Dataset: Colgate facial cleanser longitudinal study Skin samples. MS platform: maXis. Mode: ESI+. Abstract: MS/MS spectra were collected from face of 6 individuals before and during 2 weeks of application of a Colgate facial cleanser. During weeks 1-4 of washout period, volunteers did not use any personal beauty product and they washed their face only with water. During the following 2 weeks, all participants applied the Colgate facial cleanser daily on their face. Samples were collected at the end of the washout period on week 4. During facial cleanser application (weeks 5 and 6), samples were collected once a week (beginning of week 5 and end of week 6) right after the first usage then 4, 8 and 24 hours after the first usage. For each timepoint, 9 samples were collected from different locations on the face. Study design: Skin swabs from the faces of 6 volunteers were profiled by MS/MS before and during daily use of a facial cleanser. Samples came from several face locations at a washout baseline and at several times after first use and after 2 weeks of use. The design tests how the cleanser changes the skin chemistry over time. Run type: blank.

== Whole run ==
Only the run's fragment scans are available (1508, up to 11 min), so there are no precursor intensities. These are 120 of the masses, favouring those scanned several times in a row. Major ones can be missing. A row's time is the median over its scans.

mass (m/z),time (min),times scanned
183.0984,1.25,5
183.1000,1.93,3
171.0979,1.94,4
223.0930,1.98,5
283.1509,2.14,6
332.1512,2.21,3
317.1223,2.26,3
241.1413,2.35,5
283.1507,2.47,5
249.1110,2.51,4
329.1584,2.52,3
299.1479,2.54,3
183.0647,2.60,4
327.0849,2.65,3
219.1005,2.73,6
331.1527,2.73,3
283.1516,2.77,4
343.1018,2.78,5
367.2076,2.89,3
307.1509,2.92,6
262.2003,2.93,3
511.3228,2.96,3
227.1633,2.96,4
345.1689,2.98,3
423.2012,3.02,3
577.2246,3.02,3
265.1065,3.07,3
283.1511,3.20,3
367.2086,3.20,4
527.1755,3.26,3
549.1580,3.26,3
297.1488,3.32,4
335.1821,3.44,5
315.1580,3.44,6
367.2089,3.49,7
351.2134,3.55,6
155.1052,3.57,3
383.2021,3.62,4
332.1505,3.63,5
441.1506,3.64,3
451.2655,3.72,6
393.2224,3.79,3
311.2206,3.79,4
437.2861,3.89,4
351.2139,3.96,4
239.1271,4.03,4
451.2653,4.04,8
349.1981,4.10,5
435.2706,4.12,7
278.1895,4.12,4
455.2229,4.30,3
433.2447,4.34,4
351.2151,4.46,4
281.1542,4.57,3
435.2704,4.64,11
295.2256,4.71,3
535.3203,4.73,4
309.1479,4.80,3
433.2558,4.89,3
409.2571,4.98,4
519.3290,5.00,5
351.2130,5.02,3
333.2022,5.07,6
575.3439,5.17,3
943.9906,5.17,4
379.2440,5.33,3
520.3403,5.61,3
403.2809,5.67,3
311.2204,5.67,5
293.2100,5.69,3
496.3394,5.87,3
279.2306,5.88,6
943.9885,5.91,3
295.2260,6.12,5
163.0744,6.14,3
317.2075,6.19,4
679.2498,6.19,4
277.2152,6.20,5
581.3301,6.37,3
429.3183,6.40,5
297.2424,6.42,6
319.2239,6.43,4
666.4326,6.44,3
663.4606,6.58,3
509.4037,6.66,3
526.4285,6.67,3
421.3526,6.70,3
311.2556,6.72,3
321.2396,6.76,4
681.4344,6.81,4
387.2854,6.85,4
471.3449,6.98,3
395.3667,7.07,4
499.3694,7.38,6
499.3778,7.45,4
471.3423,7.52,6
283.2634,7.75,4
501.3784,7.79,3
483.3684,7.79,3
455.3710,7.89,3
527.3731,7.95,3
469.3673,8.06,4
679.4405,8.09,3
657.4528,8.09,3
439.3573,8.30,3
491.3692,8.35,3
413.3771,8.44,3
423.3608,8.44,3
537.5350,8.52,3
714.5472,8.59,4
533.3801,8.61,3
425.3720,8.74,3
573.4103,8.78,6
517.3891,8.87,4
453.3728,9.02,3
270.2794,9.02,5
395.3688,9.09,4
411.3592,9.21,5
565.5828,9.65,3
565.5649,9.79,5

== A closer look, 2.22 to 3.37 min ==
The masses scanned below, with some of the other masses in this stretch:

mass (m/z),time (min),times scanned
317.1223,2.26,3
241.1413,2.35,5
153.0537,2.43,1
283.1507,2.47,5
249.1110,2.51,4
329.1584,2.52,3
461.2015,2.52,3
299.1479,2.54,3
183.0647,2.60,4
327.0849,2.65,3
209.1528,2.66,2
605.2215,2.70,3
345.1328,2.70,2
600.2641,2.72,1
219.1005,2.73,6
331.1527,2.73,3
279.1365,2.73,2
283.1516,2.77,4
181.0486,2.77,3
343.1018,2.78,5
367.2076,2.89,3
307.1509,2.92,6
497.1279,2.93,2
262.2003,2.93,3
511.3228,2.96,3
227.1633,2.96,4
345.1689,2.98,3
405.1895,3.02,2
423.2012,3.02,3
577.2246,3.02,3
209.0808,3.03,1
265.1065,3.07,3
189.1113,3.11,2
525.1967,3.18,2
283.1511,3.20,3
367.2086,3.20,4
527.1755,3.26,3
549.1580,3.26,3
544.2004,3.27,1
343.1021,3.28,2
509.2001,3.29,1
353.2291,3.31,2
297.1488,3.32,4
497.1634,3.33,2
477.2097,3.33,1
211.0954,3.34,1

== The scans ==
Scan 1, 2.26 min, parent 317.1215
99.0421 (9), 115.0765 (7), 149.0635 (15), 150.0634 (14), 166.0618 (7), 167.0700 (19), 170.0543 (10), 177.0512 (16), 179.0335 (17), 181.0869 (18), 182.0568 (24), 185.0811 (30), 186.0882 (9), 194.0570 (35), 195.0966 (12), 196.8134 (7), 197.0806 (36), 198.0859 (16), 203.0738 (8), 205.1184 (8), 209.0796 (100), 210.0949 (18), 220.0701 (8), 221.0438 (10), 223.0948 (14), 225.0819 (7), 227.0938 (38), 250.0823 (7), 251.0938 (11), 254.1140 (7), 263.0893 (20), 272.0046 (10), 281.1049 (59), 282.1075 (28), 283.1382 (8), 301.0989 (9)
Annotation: Likely formula C14H20O8 ([M+H]+, ion C14H21O8+). (p = 0.92).
Annotated peaks:
- 115.0765 = C6H11O2+
- 167.0700 = C9H11O3+
- 181.0869 = C10H13O3+
- 185.0811 = C9H13O4+
- 197.0806 = C10H13O4+
- 209.0796 = C11H13O4+
- 221.0438 = C11H9O5+
- 223.0948 = C12H15O4+ loss of C2H6O4
- 263.0893 = C14H15O5+ loss of 3 H2O

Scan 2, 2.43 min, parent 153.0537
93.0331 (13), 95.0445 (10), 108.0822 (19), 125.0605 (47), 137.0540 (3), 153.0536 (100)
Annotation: Likely formula C8H8O3 ([M+H]+, ion C8H9O3+). (p = 0.91).
Annotated peaks:
- 93.0331 = C6H5O+ loss of C2H4O2
- 125.0605 = C7H9O2+ loss of CO
- 153.0536 = C8H9O3+ (precursor)
Ranked candidates for C8H8O3 [M+H]+:
- 5-methoxy-4-oxocyclohexa-1,5-diene-1-carbaldehyde, COC1=CC(C=O)=CCC1=O: 0.27
- 6,7-dihydro-1,3-benzodioxole-4-carbaldehyde, O=CC1=CCCC2=C1OCO2: 0.08
- 5-methoxy-3-methylcyclohexa-3,5-diene-1,2-dione, COC1=CC(=O)C(=O)C(C)=C1: 0.07
- 3-Hydroxyphenylacetic acid, O=C(O)Cc1cccc(O)c1: 0.07
- other: 0.51

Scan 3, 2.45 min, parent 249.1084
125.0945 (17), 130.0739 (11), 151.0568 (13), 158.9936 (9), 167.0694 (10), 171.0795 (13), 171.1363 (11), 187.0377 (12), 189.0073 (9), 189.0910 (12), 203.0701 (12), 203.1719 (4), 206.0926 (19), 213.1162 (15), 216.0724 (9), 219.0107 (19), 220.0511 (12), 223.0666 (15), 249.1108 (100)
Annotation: Tentative composition C12H18NaO4+. A better scan would help confirm this.

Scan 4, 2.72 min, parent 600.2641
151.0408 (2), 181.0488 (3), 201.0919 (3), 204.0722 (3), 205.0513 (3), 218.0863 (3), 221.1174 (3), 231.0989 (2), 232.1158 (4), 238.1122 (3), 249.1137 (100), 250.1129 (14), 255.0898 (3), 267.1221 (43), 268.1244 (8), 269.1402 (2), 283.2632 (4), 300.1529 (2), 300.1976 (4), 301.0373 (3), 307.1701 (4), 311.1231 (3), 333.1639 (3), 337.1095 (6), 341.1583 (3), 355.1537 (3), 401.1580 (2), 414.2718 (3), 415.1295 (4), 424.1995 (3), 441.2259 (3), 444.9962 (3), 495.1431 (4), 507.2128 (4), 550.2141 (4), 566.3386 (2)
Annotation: Ion formula C28H42NO13+; adduct and structure open. (p = 1.00).
Annotated peaks:
- 267.1221 = C14H19O5+
- 307.1701 = C21H23O2+

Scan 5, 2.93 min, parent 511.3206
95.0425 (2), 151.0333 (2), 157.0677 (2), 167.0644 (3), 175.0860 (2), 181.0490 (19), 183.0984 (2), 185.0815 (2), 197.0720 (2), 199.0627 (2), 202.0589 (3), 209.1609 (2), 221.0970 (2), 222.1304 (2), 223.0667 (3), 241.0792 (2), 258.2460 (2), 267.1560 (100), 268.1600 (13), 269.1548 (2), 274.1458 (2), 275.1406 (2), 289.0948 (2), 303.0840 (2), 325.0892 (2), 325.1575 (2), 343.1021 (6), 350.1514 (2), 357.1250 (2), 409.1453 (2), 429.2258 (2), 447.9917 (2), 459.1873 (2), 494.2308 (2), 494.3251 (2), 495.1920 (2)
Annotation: Ion formula C26H48NaO8+; adduct and structure open. (p = 0.98).
Annotated peaks:
- 181.0490 = C9H9O4+
- 267.1560 = C13H24NaO4+

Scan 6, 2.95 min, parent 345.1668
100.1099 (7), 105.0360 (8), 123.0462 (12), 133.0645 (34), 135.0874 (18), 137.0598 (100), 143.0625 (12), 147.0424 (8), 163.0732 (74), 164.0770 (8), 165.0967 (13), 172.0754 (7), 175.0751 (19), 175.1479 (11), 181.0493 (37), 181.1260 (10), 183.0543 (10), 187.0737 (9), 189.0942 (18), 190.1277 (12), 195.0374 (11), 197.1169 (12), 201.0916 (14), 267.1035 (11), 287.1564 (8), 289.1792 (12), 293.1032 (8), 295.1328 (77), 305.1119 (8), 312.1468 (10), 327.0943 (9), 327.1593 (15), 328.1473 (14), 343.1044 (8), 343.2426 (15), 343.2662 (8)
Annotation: Tentative composition C20H25O5+. (p = 0.73).
Annotated peaks:
- 133.0645 = C9H9O+
- 137.0598 = C8H9O2+
- 175.0751 = C11H11O2+
- 175.1479 = C13H19+
- 181.0493 = C9H9O4+
- 187.0737 = C12H11O2+
- 197.1169 = C11H17O3+
- 201.0916 = C13H13O2+
- 289.1792 = C18H25O3+ loss of C2O2
- 295.1328 = C19H19O3+
- 327.1593 = C20H23O4+ loss of H2O
Ranked candidates:
- Secoisolariciresinol, COc1cc(CC(CO)C(CO)Cc2ccc(O)c(OC)c2)ccc1O as [M+H-H2O]+: 0.10
- 3,4-Divanillyltetrahydrofuran, COc1cc(CC2COCC2Cc2ccc(O)c(OC)c2)ccc1O as [M+H]+: 0.08
- other: 0.82

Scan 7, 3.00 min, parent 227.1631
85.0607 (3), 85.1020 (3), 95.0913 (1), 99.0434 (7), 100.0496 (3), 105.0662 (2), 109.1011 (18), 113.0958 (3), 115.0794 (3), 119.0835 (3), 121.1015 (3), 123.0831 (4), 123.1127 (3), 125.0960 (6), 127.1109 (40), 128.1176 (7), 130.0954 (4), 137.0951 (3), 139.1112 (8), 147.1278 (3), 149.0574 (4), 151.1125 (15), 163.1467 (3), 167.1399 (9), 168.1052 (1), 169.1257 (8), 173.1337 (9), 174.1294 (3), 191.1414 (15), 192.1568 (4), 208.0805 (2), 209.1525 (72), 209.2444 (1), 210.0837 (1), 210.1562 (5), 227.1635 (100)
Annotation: Ion formula C13H23O3+; adduct and structure open. (p = 1.00).
Annotated peaks:
- 85.1020 = C6H13+
- 99.0434 = C5H7O2+
- 109.1011 = C8H13+
- 113.0958 = C7H13O+
- 125.0960 = C8H13O+
- 127.1109 = C8H15O+
- 137.0951 = C9H13O+ loss of C4H10O2
- 139.1112 = C9H15O+ loss of C4H8O2
- 151.1125 = C10H15O+ loss of C3H8O2
- 191.1414 = C13H19O+ loss of 2 H2O
- 209.1525 = C13H21O2+ loss of H2O
- 227.1635 = C13H23O3+ (precursor)

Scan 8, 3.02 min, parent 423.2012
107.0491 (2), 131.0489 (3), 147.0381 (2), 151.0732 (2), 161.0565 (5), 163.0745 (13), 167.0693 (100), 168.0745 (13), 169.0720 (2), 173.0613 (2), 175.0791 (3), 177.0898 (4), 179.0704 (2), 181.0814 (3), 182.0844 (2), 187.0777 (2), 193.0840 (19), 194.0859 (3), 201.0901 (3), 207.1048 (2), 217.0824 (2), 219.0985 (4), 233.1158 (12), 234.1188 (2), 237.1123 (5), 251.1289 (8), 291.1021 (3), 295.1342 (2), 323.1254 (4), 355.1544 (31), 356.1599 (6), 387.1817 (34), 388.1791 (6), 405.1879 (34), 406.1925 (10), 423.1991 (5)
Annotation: Tentatively 5,5'-Dimethoxysecoisolariciresinol, COc1cc(CC(CO)C(CO)Cc2cc(OC)c(O)c(OC)c2)cc(OC)c1O (C22H30O8, [M+H]+). (p = 0.58).
Annotated peaks:
- 163.0745 = C10H11O2+
- 167.0693 = C9H11O3+
- 193.0840 = C11H13O3+
- 233.1158 = C14H17O3+
- 237.1123 = C13H17O4+
- 251.1289 = C14H19O4+
- 323.1254 = C20H19O4+
- 355.1544 = C21H23O5+
- 387.1817 = C22H27O6+ loss of 2 H2O
- 405.1879 = C22H29O7+ loss of H2O
- 423.1991 = C22H31O8+ (precursor)
Ranked candidates for C22H30O8 [M+H]+:
- 5,5'-Dimethoxysecoisolariciresinol, COc1cc(CC(CO)C(CO)Cc2cc(OC)c(O)c(OC)c2)cc(OC)c1O: 0.58
- other: 0.42

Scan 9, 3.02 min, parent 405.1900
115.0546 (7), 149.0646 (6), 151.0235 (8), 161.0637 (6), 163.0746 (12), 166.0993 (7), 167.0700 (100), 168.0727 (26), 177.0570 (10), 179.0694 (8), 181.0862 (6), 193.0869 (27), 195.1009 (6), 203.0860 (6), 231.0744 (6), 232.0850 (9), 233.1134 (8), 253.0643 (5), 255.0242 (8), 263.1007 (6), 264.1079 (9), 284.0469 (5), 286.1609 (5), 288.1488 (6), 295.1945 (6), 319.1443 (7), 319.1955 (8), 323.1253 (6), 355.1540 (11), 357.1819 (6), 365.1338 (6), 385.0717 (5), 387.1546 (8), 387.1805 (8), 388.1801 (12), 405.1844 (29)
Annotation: Appears at about the same time as scan 8, and the two masses fit one molecule, C22H30O8, as [M+H]+ there and [M+H-H2O]+ here. That would make the ion C22H29O7+.
Annotated peaks:
- 115.0546 = C9H7+
- 151.0235 = C4H7O6+
- 163.0746 = C10H11O2+
- 167.0700 = C9H11O3+
- 179.0694 = C10H11O3+
- 181.0862 = C10H13O3+
- 193.0869 = C11H13O3+
- 195.1009 = C11H15O3+
- 203.0860 = C16H11+
- 323.1253 = C20H19O4+
- 355.1540 = C21H23O5+
- 387.1805 = C22H27O6+ loss of H2O

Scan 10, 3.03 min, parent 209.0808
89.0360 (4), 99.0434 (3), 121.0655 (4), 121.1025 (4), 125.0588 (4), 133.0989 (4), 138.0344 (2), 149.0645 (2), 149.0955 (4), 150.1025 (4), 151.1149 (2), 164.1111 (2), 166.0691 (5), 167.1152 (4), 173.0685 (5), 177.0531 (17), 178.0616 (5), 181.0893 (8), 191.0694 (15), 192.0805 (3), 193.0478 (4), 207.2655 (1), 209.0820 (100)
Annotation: Ion formula C11H13O4+; adduct and structure open. (p = 1.00).
Annotated peaks:
- 99.0434 = C5H7O2+
- 121.0655 = C8H9O+ loss of C3H4O3
- 125.0588 = C7H9O2+ loss of C4H4O2
- 177.0531 = C10H9O3+ loss of CH4O
- 191.0694 = C11H11O3+ loss of H2O
- 193.0478 = C10H9O4+ loss of CH4
- 209.0820 = C11H13O4+ (precursor)
Ranked candidates for C11H12O4 [M+H]+:
- COC(=O)C1=CC2OC1(C)C1(CC1)C2=O: 0.10
- Sinapaldehyde, COc1cc(C=CC=O)cc(OC)c1O: 0.06
- COC(=O)C1=COC2OCC3=CCC1C32: 0.04
- other: 0.80

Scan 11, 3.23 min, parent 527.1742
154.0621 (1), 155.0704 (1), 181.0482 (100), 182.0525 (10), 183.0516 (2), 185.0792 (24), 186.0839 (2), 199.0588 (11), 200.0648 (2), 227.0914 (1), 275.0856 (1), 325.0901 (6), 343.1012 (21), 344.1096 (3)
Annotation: Tentatively COc1cc(C(=O)OCC2OC(Oc3cc(OC)c(OC)c(OC)c3)C(O)C(O)C2O)cc(OC)c1O or a related isomer (C24H30O13, [M+H]+). (p = 0.53). Class: Tannins.
Annotated peaks:
- 181.0482 = C9H9O4+
- 185.0792 = C9H13O4+
- 199.0588 = C9H11O5+
- 325.0901 = C15H17O8+
- 343.1012 = C15H19O9+
Ranked candidates for C24H30O13 [M+H]+:
- COc1cc(C(=O)OCC2OC(Oc3cc(OC)c(OC)c(OC)c3)C(O)C(O)C2O)cc(OC)c1O: 0.12
- COc1cc(OC)c(OC2OC(COC(=O)c3cc(OC)c(O)c(OC)c3)C(O)C(O)C2O)c(OC)c1 (in silico): 0.04
- other: 0.84

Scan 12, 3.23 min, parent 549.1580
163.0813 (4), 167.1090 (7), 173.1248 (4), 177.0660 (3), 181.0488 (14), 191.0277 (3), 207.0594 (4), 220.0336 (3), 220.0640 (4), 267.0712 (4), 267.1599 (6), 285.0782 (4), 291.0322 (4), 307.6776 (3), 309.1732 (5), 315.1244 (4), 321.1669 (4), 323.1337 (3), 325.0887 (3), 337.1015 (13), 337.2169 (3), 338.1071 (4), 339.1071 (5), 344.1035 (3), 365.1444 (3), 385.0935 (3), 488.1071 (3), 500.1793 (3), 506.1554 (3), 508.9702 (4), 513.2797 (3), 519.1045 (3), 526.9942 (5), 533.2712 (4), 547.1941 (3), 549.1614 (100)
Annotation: Comes out with scan 11, and the two masses fit one molecule, C24H30O13, as [M+H]+ there and [M+Na]+ here. The ion is then C24H30NaO13+.

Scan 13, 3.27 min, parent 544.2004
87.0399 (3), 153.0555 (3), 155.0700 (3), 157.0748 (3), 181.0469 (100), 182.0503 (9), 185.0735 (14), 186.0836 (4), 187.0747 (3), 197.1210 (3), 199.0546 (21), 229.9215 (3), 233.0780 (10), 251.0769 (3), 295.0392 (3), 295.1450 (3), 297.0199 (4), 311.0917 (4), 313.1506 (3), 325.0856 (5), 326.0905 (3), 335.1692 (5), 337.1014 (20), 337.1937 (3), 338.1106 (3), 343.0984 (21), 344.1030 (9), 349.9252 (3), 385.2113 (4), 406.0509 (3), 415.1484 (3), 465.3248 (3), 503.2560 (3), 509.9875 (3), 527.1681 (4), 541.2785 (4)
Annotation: Comes out with scan 11, and together they fit one molecule, C24H30O13, as [M+H]+ there and [M+NH4]+ here. So this ion is probably C24H34NO13+.

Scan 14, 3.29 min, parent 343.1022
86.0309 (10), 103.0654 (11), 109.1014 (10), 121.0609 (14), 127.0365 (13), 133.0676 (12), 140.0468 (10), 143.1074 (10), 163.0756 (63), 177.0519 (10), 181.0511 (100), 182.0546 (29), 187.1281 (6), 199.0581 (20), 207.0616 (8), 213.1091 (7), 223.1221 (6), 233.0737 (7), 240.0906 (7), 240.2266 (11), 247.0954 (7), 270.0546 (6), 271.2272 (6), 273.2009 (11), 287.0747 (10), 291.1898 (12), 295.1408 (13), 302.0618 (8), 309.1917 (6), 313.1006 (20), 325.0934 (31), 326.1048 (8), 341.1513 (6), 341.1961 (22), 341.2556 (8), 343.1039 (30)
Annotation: Tentative composition C15H19O9+. May be an in-source fragment.

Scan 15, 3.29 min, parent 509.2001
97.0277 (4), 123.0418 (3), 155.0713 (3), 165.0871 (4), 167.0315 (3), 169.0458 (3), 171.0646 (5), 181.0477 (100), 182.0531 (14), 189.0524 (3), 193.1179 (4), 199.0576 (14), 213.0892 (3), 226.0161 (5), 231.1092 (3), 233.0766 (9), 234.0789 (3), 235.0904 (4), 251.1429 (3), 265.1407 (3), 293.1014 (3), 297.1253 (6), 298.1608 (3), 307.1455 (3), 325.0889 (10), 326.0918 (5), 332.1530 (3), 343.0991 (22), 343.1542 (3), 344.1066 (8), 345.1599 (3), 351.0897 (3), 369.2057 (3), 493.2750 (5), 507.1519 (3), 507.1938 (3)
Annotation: Likely formula C25H32O11 ([M+H]+, ion C25H33O11+). (p = 0.93).
Annotated peaks:
- 171.0646 = C8H11O4+
- 181.0477 = C9H9O4+
- 297.1253 = C22H17O+
- 325.0889 = C15H17O8+
- 343.0991 = C15H19O9+

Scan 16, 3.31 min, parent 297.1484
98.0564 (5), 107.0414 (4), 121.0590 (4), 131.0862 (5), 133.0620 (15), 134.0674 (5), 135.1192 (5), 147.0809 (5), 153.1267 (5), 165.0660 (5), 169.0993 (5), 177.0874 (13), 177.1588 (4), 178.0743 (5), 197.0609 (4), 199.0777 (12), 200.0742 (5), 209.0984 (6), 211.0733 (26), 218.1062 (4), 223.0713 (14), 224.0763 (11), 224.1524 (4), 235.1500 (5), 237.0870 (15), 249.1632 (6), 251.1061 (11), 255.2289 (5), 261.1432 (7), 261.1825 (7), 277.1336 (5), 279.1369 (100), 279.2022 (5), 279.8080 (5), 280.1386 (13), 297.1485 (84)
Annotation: Likely formula C19H20O3 ([M+H]+, ion C19H21O3+). (p = 0.81).
Annotated peaks:
- 131.0862 = C10H11+
- 147.0809 = C10H11O+
- 197.0609 = C13H9O2+
- 211.0733 = C14H11O2+ loss of C5H10O
- 251.1061 = C17H15O2+ loss of C2H6O
- 279.1369 = C19H19O2+ loss of H2O
- 297.1485 = C19H21O3+ (precursor)
Ranked candidates for C19H20O3 [M+H]+:
- CC1CC2=C(O1)C(=O)c1c(ccc3c1CCCC3(C)C)C2=O: 0.06
- Cryptotanshinone, CC1COC2=C1C(=O)C(=O)c1c2ccc2c1CCCC2(C)C: 0.05
- CC1CC2=C(O1)c1ccc3c(c1C(=O)C2=O)CCCC3(C)C: 0.04
- other: 0.85

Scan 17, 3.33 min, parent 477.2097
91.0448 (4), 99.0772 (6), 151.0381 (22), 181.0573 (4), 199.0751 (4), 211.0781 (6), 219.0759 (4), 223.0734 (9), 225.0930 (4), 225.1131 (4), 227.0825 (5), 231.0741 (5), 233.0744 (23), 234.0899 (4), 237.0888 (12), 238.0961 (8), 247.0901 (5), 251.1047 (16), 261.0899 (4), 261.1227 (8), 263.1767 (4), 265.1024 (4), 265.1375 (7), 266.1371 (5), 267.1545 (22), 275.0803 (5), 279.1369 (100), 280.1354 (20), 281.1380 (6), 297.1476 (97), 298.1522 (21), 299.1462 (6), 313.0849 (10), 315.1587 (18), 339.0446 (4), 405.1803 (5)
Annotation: Likely formula C25H32O9 ([M+H]+, ion C25H33O9+). (p = 0.96).
Annotated peaks:
- 151.0381 = C8H7O3+
- 223.0734 = C15H11O2+
- 225.1131 = C12H17O4+
- 237.0888 = C16H13O2+
- 251.1047 = C17H15O2+
- 261.0899 = C18H13O2+
- 279.1369 = C19H19O2+
- 297.1476 = C19H21O3+
- 299.1462 = C15H23O6+
- 315.1587 = C19H23O4+

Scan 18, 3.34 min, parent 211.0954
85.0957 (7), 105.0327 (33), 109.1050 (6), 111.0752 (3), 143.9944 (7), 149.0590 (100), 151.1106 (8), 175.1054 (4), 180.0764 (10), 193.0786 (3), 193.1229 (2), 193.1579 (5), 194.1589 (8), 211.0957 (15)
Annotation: [M+H]+ of C11H14O4, probably 2-(2-Hydroxyethoxy)ethyl benzoate, O=C(OCCOCCO)c1ccccc1. A better scan would help confirm this. (p = 0.75).
Annotated peaks:
- 105.0327 = C7H5O+ benzoyl
- 149.0590 = C9H9O2+ (*CCOC(=O)c1ccccc1)
- 211.0957 = C11H15O4+ (precursor)
Ranked candidates for C11H14O4 [M+H]+:
- 2-(2-Hydroxyethoxy)ethyl benzoate, O=C(OCCOCCO)c1ccccc1: 0.75
- other: 0.25

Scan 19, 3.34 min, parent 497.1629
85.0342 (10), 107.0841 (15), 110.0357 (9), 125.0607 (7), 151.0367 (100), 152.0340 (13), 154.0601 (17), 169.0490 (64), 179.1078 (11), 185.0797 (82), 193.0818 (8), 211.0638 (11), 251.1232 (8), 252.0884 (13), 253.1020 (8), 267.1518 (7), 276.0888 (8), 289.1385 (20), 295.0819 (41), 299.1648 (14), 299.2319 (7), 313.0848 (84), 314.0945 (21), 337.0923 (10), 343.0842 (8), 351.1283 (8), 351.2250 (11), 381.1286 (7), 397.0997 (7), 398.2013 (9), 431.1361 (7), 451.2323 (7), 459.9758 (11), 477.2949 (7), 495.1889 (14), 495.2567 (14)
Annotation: Likely formula C23H28O12 ([M+H]+, ion C23H29O12+). Some main peaks are unassigned, so the spectrum may be mixed.

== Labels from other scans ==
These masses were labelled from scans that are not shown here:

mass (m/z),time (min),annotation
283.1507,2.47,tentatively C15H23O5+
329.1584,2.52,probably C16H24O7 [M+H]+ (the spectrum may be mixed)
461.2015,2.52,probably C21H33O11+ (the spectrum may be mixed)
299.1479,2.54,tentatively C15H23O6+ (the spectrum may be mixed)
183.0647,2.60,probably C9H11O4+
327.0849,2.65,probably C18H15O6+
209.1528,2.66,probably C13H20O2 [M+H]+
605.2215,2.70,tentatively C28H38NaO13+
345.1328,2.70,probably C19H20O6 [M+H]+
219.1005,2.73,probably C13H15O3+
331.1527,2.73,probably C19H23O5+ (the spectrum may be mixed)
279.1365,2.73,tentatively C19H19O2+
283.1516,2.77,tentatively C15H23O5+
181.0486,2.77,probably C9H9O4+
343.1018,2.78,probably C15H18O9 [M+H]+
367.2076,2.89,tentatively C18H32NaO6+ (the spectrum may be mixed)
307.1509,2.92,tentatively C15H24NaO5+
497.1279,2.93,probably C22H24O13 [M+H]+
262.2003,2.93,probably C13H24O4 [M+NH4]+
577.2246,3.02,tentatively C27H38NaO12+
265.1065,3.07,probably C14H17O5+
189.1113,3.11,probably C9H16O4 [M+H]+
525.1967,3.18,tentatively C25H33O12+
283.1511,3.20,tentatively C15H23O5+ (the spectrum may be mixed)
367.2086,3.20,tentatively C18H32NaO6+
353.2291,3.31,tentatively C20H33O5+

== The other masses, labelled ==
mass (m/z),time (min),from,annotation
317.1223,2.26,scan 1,probably C14H20O8 [M+H]+
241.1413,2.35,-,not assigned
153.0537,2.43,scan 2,probably C8H8O3 [M+H]+
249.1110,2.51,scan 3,tentatively C12H18NaO4+
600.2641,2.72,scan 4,C28H42NO13+
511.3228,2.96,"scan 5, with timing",probably [2M+Na]+ of the molecule that gives 262.2003 (C13H24O4)
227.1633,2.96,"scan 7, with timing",probably [M+H-H2O]+ of the molecule that gives 262.2003 (C13H24O4)
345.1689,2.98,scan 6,tentatively C20H25O5+
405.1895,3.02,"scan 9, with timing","probably [M+H-H2O]+ of the molecule that gives 423.2012 (tentatively 5,5'-Dimethoxysecoisolariciresinol)"
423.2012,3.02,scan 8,"tentatively 5,5'-Dimethoxysecoisolariciresinol, C22H30O8 [M+H]+"
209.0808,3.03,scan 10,C11H13O4+
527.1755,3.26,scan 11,"tentatively COc1cc(C(=O)OCC2OC(Oc3cc(OC)c(OC)c(OC)c3)C(O)C(O)C2O)cc(OC)c1O or an isomer, C24H30O13 [M+H]+"
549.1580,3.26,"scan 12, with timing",probably [M+Na]+ of the molecule that gives 527.1755 (C24H30O13)
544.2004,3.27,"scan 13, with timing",probably [M+NH4]+ of the molecule that gives 527.1755 (C24H30O13)
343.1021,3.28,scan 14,tentatively C15H19O9+
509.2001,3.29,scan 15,probably C25H32O11 [M+H]+
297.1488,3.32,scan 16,probably C19H20O3 [M+H]+
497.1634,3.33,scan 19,probably C23H28O12 [M+H]+ (the spectrum may be mixed)
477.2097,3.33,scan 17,probably C25H32O9 [M+H]+
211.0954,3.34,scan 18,"likely 2-(2-Hydroxyethoxy)ethyl benzoate, C11H14O4 [M+H]+, usually a lab contaminant"

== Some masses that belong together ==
- At 2.93 min, 3 masses probably come from one molecule, C13H24O4: 262.2003 [M+NH4]+, 227.1633 [M+H-H2O]+ and 511.3228 [2M+Na]+.
- At 3.02 min, 2 masses probably come from one molecule, tentatively 5,5'-Dimethoxysecoisolariciresinol (C22H30O8): 423.2012 [M+H]+ and 405.1895 [M+H-H2O]+.
- At 3.26 min, 3 masses probably come from one molecule, tentatively COc1cc(C(=O)OCC2OC(Oc3cc(OC)c(OC)c(OC)c3)C(O)C(O)C2O)cc(OC)c1O or an isomer (C24H30O13): 527.1755 [M+H]+, 549.1580 [M+Na]+ and 544.2004 [M+NH4]+.